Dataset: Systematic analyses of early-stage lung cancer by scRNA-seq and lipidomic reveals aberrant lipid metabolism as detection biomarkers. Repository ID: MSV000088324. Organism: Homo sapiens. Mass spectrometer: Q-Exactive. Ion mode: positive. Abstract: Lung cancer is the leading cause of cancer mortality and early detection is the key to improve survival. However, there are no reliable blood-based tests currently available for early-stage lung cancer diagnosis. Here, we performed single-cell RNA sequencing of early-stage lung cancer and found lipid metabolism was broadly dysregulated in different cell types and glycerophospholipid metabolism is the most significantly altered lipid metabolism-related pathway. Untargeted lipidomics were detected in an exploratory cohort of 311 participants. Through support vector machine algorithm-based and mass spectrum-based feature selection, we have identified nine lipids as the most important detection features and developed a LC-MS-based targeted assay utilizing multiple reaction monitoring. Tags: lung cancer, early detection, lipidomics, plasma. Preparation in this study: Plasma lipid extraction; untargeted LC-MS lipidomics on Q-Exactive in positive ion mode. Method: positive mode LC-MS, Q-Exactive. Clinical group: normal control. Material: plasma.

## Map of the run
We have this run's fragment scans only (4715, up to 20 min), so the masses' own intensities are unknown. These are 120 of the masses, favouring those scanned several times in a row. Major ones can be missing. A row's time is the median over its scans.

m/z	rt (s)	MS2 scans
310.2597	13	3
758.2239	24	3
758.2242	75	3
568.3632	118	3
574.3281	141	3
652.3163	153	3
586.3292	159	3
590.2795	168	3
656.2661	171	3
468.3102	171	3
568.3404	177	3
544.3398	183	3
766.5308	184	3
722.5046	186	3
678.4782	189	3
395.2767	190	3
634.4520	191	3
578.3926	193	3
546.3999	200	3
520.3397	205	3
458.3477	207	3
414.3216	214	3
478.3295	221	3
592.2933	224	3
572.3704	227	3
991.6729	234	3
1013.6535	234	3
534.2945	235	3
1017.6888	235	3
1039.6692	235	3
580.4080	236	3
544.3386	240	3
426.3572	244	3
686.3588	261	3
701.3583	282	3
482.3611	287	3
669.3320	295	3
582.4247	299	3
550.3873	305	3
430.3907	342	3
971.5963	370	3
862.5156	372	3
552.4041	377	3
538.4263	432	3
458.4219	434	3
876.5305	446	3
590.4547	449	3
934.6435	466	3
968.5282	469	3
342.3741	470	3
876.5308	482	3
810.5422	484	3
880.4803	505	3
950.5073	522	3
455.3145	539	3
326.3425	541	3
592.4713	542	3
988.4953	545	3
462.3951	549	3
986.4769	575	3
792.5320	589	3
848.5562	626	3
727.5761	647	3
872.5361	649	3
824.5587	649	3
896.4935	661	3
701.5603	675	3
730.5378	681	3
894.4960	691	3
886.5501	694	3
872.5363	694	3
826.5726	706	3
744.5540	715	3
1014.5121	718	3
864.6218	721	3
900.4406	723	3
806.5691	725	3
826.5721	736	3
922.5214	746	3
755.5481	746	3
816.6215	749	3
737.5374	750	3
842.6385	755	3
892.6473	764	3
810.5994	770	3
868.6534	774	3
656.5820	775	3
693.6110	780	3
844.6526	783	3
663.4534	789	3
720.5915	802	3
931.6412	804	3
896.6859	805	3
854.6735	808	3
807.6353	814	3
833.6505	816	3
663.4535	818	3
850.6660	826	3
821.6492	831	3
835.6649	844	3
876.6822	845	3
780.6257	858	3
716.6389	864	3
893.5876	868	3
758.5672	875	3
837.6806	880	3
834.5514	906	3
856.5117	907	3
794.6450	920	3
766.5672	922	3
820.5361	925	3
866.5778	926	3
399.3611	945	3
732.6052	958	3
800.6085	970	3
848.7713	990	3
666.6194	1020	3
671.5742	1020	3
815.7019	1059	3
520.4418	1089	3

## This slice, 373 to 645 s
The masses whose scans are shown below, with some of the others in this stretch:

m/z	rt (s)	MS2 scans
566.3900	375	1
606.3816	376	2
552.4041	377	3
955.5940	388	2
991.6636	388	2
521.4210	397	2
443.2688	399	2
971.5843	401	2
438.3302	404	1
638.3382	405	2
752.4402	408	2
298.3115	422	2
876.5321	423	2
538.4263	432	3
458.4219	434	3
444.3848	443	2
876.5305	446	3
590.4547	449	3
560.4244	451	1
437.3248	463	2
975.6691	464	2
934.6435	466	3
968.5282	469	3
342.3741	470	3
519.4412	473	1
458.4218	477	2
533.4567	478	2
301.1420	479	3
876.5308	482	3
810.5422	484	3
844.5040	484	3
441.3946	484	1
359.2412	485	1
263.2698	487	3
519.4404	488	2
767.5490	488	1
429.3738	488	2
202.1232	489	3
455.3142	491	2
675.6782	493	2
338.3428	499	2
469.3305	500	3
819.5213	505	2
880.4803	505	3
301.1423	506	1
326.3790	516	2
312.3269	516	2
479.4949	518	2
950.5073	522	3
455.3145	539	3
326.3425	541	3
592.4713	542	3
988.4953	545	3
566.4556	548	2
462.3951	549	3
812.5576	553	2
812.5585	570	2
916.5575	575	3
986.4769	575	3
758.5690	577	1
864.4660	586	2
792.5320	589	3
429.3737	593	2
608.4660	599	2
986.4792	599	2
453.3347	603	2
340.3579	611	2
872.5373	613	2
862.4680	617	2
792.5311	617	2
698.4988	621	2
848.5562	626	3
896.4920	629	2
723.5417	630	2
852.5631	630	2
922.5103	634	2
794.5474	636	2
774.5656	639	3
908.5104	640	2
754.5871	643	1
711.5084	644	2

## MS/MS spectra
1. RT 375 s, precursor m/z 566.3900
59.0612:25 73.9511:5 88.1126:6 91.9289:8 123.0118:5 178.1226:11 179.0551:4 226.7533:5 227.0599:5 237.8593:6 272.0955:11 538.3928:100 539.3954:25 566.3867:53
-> Small ions: 88.1126 C5H14N+, 59.0612 C2H7N2+. No confident formula. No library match.

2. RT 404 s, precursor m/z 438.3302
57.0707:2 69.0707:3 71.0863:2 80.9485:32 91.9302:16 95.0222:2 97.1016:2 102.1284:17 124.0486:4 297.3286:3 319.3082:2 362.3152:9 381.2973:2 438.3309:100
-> Small ions: 102.1284 C6H16N+, 97.1016 C7H13+, 71.0863 C5H11+, 69.0707 C5H9+, 57.0707 C4H9+. No confident formula. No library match.

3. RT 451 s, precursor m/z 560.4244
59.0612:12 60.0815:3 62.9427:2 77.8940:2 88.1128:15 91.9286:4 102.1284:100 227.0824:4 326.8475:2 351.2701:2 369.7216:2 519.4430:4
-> Small ions: 102.1284 C6H16N+, 88.1128 C5H14N+, 59.0612 C2H7N2+. No confident formula. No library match.

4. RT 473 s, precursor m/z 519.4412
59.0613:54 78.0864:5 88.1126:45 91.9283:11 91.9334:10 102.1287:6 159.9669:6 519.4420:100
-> Ion formula C31H60NaO4+; adduct and structure open. Another ion of the same compound would help confirm this. Some main peaks are unassigned, so the spectrum may be mixed.

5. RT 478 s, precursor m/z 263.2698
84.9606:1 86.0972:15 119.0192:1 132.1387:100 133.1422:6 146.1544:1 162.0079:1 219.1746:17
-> Tentative composition C14H35N2O2+. Estimated probability 0.78.
Assigned peaks: m/z 132.1387 C7H18NO+; m/z 86.0972 C5H12N+

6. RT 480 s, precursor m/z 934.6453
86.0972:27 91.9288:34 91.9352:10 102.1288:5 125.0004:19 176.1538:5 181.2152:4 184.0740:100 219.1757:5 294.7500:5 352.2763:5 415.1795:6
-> Small ions: 102.1288 C6H16N+, 86.0972 C5H12N+. No confident formula. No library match.

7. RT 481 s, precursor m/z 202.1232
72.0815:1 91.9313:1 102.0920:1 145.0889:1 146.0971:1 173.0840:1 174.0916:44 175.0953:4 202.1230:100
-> Tentatively 6-ethoxy-2,4-dimethylquinoline, CCOc1ccc2nc(C)cc(C)c2c1 (C13H15NO, [M+H]+). Estimated probability 0.67. Class: Quinolines and derivatives.
Structure candidates for C13H15NO [M+H]+, most likely first: 6-ethoxy-2,4-dimethylquinoline, CCOc1ccc2nc(C)cc(C)c2c1 (67%); other (33%)
Assigned peaks: m/z 202.1230 precursor; m/z 174.0916 C11H12NO+

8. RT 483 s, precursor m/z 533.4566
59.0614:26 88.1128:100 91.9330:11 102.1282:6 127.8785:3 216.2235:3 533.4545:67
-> Ion formula C32H62NaO4+; adduct and structure open. Another ion of the same compound would help confirm this. Some main peaks are unassigned, so the spectrum may be mixed.

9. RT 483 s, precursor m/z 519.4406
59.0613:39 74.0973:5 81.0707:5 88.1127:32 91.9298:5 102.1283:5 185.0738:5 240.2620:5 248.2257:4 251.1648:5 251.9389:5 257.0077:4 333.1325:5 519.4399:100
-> Ion formula C31H60NaO4+; adduct and structure open. Another ion of the same compound would help confirm this.

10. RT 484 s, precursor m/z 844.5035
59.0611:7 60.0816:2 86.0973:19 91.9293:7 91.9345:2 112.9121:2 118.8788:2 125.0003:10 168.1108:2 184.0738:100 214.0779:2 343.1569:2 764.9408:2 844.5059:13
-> Small ions: 86.0973 C5H12N+, 59.0611 C2H7N2+. No confident formula. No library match.

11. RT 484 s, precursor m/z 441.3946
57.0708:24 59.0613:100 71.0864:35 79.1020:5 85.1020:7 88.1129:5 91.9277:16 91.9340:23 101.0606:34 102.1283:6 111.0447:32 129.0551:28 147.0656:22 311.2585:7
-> Ion C27H53O4+, likely [M+H]+ of C27H52O4; structure open. Estimated probability 0.89. Class: Fatty Acyls.
Structure candidates for C27H52O4 [M+H]+, most likely first: CCCCCCCCCCCCCOC(=O)CCCCC(=O)OCCCCCCCC (in silico) (14%); other (86%)
Assigned peaks: m/z 311.2585 C19H35O3+; m/z 147.0656 C6H11O4+; m/z 129.0551 C6H9O3+; m/z 111.0447 C6H7O2+; m/z 101.0606 C5H9O2+; m/z 85.1020 C6H13+; m/z 71.0864 C5H11+; m/z 57.0708 C4H9+

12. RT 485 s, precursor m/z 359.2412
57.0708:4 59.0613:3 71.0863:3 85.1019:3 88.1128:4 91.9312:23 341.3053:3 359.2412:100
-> Ion formula C17H36NaO6+; adduct and structure open. Another ion of the same compound would help confirm this.

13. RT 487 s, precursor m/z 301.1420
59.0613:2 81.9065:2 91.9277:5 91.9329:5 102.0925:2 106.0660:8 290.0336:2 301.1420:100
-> Small ions: 106.0660 C7H8N+, 59.0613 C2H7N2+. No confident formula. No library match.

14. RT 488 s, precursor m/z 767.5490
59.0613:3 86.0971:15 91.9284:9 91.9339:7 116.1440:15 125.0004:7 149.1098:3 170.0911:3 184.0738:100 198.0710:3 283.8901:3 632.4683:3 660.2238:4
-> Small ions: 116.1440 C7H18N+, 86.0971 C5H12N+. No confident formula. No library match.

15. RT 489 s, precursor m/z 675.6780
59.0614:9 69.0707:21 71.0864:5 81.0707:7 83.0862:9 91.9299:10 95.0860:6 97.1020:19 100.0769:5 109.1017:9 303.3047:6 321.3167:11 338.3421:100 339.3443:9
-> Ion formula C44H87N2O2+; adduct and structure open. This scan alone may not settle the call. Estimated probability 0.95.
Assigned peaks: m/z 338.3421 C22H44NO+; m/z 321.3167 C22H41O+; m/z 109.1017 C8H13+; m/z 100.0769 C5H10NO+; m/z 97.1020 C7H13+; m/z 95.0860 C7H11+; m/z 83.0862 C6H11+; m/z 81.0707 C6H9+; m/z 71.0864 C5H11+; m/z 69.0707 C5H9+; m/z 59.0614 C2H7N2+

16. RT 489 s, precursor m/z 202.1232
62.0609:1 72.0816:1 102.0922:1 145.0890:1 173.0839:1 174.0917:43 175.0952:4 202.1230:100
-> Tentatively 6-ethoxy-2,4-dimethylquinoline, CCOc1ccc2nc(C)cc(C)c2c1 (C13H15NO, [M+H]+). Estimated probability 0.66.
Structure candidates for C13H15NO [M+H]+, most likely first: 6-ethoxy-2,4-dimethylquinoline, CCOc1ccc2nc(C)cc(C)c2c1 (66%); other (34%)
Assigned peaks: m/z 202.1230 precursor; m/z 174.0917 C11H12NO+

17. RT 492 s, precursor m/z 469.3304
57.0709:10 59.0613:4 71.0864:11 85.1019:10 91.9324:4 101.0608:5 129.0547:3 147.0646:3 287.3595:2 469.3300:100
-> Tentative composition C28H46NaO4+. Another ion of the same compound would help confirm this. Estimated probability 0.80.
Assigned peaks: m/z 469.3300 precursor; m/z 129.0547 C6H9O3+; m/z 101.0608 C5H9O2+; m/z 85.1019 C6H13+; m/z 71.0864 C5H11+; m/z 57.0709 C4H9+

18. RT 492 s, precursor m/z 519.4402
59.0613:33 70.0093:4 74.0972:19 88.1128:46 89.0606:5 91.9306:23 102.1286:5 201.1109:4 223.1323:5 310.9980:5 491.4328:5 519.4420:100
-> Ion formula C31H60NaO4+; adduct and structure open. Another ion of the same compound would help confirm this. Some main peaks are unassigned, so the spectrum may be mixed.

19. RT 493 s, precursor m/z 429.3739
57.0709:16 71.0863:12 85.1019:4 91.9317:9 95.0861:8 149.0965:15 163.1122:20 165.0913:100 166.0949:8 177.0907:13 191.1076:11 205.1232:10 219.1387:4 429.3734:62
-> Ion formula C29H49O2+; adduct and structure open. Estimated probability 0.99.
Structure candidates, most likely first: Cc1c(C)c2c(c(C)c1O)C=CC(C)(CCCC(C)CCCC(C)CCCC(C)C)O2 as [M+H]+ (12%); Tocopherylquinone, CC1=C(C)C(=O)C(CCC(C)(O)CCCC(C)CCCC(C)CCCC(C)C)=C(C)C1=O as [M+H-H2O]+ (9%); Cc1c(C)c2c(c(C)c1O)CCC(C)(CCCC(C)CCCC(C)CCCC(C)(C)O)O2 as [M+H-H2O]+ (4%); 13-hydroxy-alpha-tocopherol, Cc1c(C)c2c(c(C)c1O)CCC(C)(CCCC(C)CCCC(C)CCCC(C)CO)O2 as [M+H-H2O]+ (3%); other (72%)
Assigned peaks: m/z 429.3734 precursor; m/z 219.1387 C14H19O2+; m/z 205.1232 C13H17O2+; m/z 191.1076 C12H15O2+; m/z 177.0907 C11H13O2+; m/z 165.0913 C10H13O2+; m/z 163.1122 C11H15O+; m/z 149.0965 C10H13O+; m/z 95.0861 C7H11+; m/z 71.0863 C5H11+; m/z 57.0709 C4H9+

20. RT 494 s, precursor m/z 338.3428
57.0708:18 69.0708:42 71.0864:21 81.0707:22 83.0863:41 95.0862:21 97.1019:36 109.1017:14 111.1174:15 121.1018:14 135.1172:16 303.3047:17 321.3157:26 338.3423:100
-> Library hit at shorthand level: FA 22:1 amide | C22H43NO | [M+H]+.
Assigned peaks: m/z 338.3423 precursor; m/z 321.3157 C22H41O+; m/z 303.3047 C22H39+; m/z 135.1172 C10H15+; m/z 121.1018 C9H13+; m/z 111.1174 C8H15+; m/z 109.1017 C8H13+; m/z 97.1019 C7H13+; m/z 95.0862 C7H11+; m/z 83.0863 C6H11+; m/z 81.0707 C6H9+; m/z 71.0864 C5H11+; m/z 69.0708 C5H9+; m/z 57.0708 C4H9+

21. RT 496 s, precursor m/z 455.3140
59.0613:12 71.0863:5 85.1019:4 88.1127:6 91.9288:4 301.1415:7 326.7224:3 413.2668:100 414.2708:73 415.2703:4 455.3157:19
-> Tentative composition C27H44NaO4+. Estimated probability 0.58.
Structure candidates for C27H44O4 [M+Na]+, most likely first: 1-O-hexadecyl 2-O-propan-2-yl benzene-1,2-dicarboxylate, CCCCCCCCCCCCCCCCOC(=O)c1ccccc1C(=O)OC(C)C (29%); other (71%)
Assigned peaks: m/z 455.3157 precursor; m/z 413.2668 C24H38NaO4+; m/z 301.1415 C16H22NaO4+; m/z 71.0863 C5H11+

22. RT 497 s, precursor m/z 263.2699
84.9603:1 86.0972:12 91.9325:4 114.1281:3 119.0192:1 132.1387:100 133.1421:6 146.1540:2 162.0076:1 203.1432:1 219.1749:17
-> Tentative composition C14H35N2O2+. Estimated probability 0.78.
Assigned peaks: m/z 132.1387 C7H18NO+; m/z 86.0972 C5H12N+

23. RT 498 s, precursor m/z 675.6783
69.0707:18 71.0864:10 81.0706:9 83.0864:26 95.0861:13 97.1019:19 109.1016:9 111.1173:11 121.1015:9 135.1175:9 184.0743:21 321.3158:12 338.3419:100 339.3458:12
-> Ion formula C44H87N2O2+; adduct and structure open. Estimated probability 0.99.
Assigned peaks: m/z 338.3419 C22H44NO+; m/z 321.3158 C22H41O+; m/z 135.1175 C10H15+; m/z 121.1015 C9H13+; m/z 111.1173 C8H15+; m/z 109.1016 C8H13+; m/z 97.1019 C7H13+; m/z 95.0861 C7H11+; m/z 83.0864 C6H11+; m/z 81.0706 C6H9+; m/z 71.0864 C5H11+; m/z 69.0707 C5H9+

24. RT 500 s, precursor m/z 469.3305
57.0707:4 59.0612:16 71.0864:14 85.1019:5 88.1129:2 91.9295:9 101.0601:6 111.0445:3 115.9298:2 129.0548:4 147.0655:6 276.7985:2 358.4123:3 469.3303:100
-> Tentative composition C28H46NaO4+. Another ion of the same compound would help confirm this. Estimated probability 0.75.
Assigned peaks: m/z 469.3303 precursor; m/z 147.0655 C6H11O4+; m/z 129.0548 C6H9O3+; m/z 111.0445 C6H7O2+; m/z 101.0601 C5H9O2+; m/z 85.1019 C6H13+; m/z 71.0864 C5H11+; m/z 57.0707 C4H9+

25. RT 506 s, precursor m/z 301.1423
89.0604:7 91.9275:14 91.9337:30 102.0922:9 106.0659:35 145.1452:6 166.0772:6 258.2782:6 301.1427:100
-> Small ions: 145.1452 C6H17N4+, 106.0659 C7H8N+, 89.0604 C4H9O2+. No confident formula. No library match.

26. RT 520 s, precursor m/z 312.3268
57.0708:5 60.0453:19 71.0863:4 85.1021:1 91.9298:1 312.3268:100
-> Ion C20H42NO+, likely [M+H]+ of C20H41NO; structure open. Estimated probability 0.99.
Structure candidates for C20H41NO [M+H]+, most likely first: N-octadecylacetamide, CCCCCCCCCCCCCCCCCCNC(C)=O (56%); other (44%)
Assigned peaks: m/z 312.3268 precursor; m/z 85.1021 C6H13+; m/z 71.0863 C5H11+; m/z 60.0453 C2H6NO+; m/z 57.0708 C4H9+

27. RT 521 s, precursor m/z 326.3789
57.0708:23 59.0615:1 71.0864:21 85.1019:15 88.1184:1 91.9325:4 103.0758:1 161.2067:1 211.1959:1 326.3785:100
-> Ion formula C22H48N+; adduct and structure open. Estimated probability 0.95.
Assigned peaks: m/z 326.3785 precursor; m/z 85.1019 C6H13+; m/z 71.0864 C5H11+; m/z 57.0708 C4H9+

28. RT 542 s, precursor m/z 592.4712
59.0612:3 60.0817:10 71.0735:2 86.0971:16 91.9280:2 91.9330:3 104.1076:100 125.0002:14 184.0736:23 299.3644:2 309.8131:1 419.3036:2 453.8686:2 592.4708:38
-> Lipid LPC O-24:1 (C32H66NO6P, [M+H]+); chains and positions are not fixed. Estimated probability 0.95.
Assigned peaks: m/z 592.4708 precursor; m/z 125.0002 C2H6O4P+; m/z 104.1076 C5H14NO+; m/z 86.0971 C5H12N+; m/z 60.0817 C3H10N+

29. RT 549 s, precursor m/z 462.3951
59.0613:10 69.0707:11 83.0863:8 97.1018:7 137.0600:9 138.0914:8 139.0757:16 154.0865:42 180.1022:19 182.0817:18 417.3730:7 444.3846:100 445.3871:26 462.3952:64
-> Ion formula C29H52NO3+; adduct and structure open. Estimated probability 0.92.
Assigned peaks: m/z 462.3952 precursor; m/z 444.3846 C29H50NO2+; m/z 417.3730 C28H49O2+; m/z 182.0817 C9H12NO3+; m/z 180.1022 C10H14NO2+; m/z 154.0865 C8H12NO2+; m/z 139.0757 C8H11O2+; m/z 138.0914 C8H12NO+; m/z 137.0600 C8H9O2+; m/z 97.1018 C7H13+; m/z 83.0863 C6H11+; m/z 69.0707 C5H9+

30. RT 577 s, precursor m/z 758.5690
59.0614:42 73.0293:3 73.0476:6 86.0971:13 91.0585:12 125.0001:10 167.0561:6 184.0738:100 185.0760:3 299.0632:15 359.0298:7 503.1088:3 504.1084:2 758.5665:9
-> Level 3: PC 34:2 | C42H80NO8P | [M+H]+.
Assigned peaks: m/z 758.5665 precursor; m/z 125.0001 C2H6O4P+; m/z 86.0971 C5H12N+

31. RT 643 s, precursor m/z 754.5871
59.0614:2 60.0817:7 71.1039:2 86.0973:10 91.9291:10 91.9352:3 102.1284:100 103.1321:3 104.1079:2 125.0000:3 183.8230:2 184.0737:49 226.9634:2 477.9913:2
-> Small ions: 102.1284 C6H16N+, 86.0973 C5H12N+, 60.0817 C3H10N+. No confident formula. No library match.

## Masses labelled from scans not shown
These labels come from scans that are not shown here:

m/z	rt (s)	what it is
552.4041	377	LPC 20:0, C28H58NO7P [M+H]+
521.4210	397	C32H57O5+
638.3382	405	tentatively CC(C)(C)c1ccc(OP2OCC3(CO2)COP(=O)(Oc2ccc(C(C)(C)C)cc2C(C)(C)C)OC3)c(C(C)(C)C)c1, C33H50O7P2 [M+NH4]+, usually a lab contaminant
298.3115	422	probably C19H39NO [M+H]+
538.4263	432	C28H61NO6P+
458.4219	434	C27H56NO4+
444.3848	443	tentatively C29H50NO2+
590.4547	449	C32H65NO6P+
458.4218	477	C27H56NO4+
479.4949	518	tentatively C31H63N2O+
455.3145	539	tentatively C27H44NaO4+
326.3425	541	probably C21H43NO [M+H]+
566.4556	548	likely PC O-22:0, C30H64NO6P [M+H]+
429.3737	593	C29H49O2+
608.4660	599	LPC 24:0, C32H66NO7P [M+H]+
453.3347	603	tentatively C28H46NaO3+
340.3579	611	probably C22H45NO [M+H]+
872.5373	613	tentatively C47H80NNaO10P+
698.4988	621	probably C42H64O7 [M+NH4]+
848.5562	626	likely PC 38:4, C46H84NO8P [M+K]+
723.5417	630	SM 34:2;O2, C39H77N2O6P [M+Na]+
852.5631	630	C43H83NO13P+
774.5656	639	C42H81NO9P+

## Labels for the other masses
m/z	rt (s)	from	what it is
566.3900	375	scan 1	not assigned
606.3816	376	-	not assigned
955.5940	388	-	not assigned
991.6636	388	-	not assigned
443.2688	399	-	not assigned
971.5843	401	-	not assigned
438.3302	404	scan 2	not assigned
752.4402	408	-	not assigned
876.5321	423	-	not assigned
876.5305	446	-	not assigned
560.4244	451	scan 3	not assigned
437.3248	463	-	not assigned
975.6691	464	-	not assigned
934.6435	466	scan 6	not assigned
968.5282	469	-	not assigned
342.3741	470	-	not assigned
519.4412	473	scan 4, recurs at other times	probably C31H60NaO4+ (the spectrum may be mixed) (perhaps background, or a peak's tail)
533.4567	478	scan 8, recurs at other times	probably C32H62NaO4+ (the spectrum may be mixed) (perhaps background, or a peak's tail)
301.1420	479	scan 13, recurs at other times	not assigned (perhaps background, or a peak's tail)
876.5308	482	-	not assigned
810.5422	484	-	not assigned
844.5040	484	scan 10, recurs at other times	not assigned (perhaps background, or a peak's tail)
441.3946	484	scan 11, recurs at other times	probably C27H52O4 [M+H]+ (perhaps background, or a peak's tail)
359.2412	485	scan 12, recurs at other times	probably C17H36NaO6+ (perhaps background, or a peak's tail)
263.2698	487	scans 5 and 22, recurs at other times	tentatively C14H35N2O2+ (perhaps background, or a peak's tail)
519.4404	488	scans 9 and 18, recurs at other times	probably C31H60NaO4+ (perhaps background, or a peak's tail)
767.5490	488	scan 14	not assigned
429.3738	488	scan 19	C29H49O2+
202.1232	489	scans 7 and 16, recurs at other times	tentatively 6-ethoxy-2,4-dimethylquinoline, C13H15NO [M+H]+ (perhaps background, or a peak's tail)
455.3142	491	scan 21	tentatively C27H44NaO4+
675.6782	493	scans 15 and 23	probably C44H87N2O2+
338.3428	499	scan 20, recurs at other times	putatively FA 22:1 amide, C22H43NO [M+H]+, usually a lab contaminant (perhaps background, or a peak's tail)
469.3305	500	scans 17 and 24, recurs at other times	tentatively C28H46NaO4+ (perhaps background, or a peak's tail)
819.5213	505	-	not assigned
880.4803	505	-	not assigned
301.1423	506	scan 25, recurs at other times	not assigned (perhaps background, or a peak's tail)
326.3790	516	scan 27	C22H48N+
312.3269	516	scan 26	probably C20H41NO [M+H]+
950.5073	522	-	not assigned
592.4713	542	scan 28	LPC O-24:1, C32H66NO6P [M+H]+
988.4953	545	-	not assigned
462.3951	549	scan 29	C29H52NO3+
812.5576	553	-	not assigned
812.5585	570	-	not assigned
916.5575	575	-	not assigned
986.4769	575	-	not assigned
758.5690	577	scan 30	PC 34:2, C42H80NO8P [M+H]+
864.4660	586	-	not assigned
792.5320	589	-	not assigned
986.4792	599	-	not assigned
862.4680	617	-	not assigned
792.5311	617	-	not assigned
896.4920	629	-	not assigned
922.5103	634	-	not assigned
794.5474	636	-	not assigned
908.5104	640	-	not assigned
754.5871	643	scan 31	not assigned
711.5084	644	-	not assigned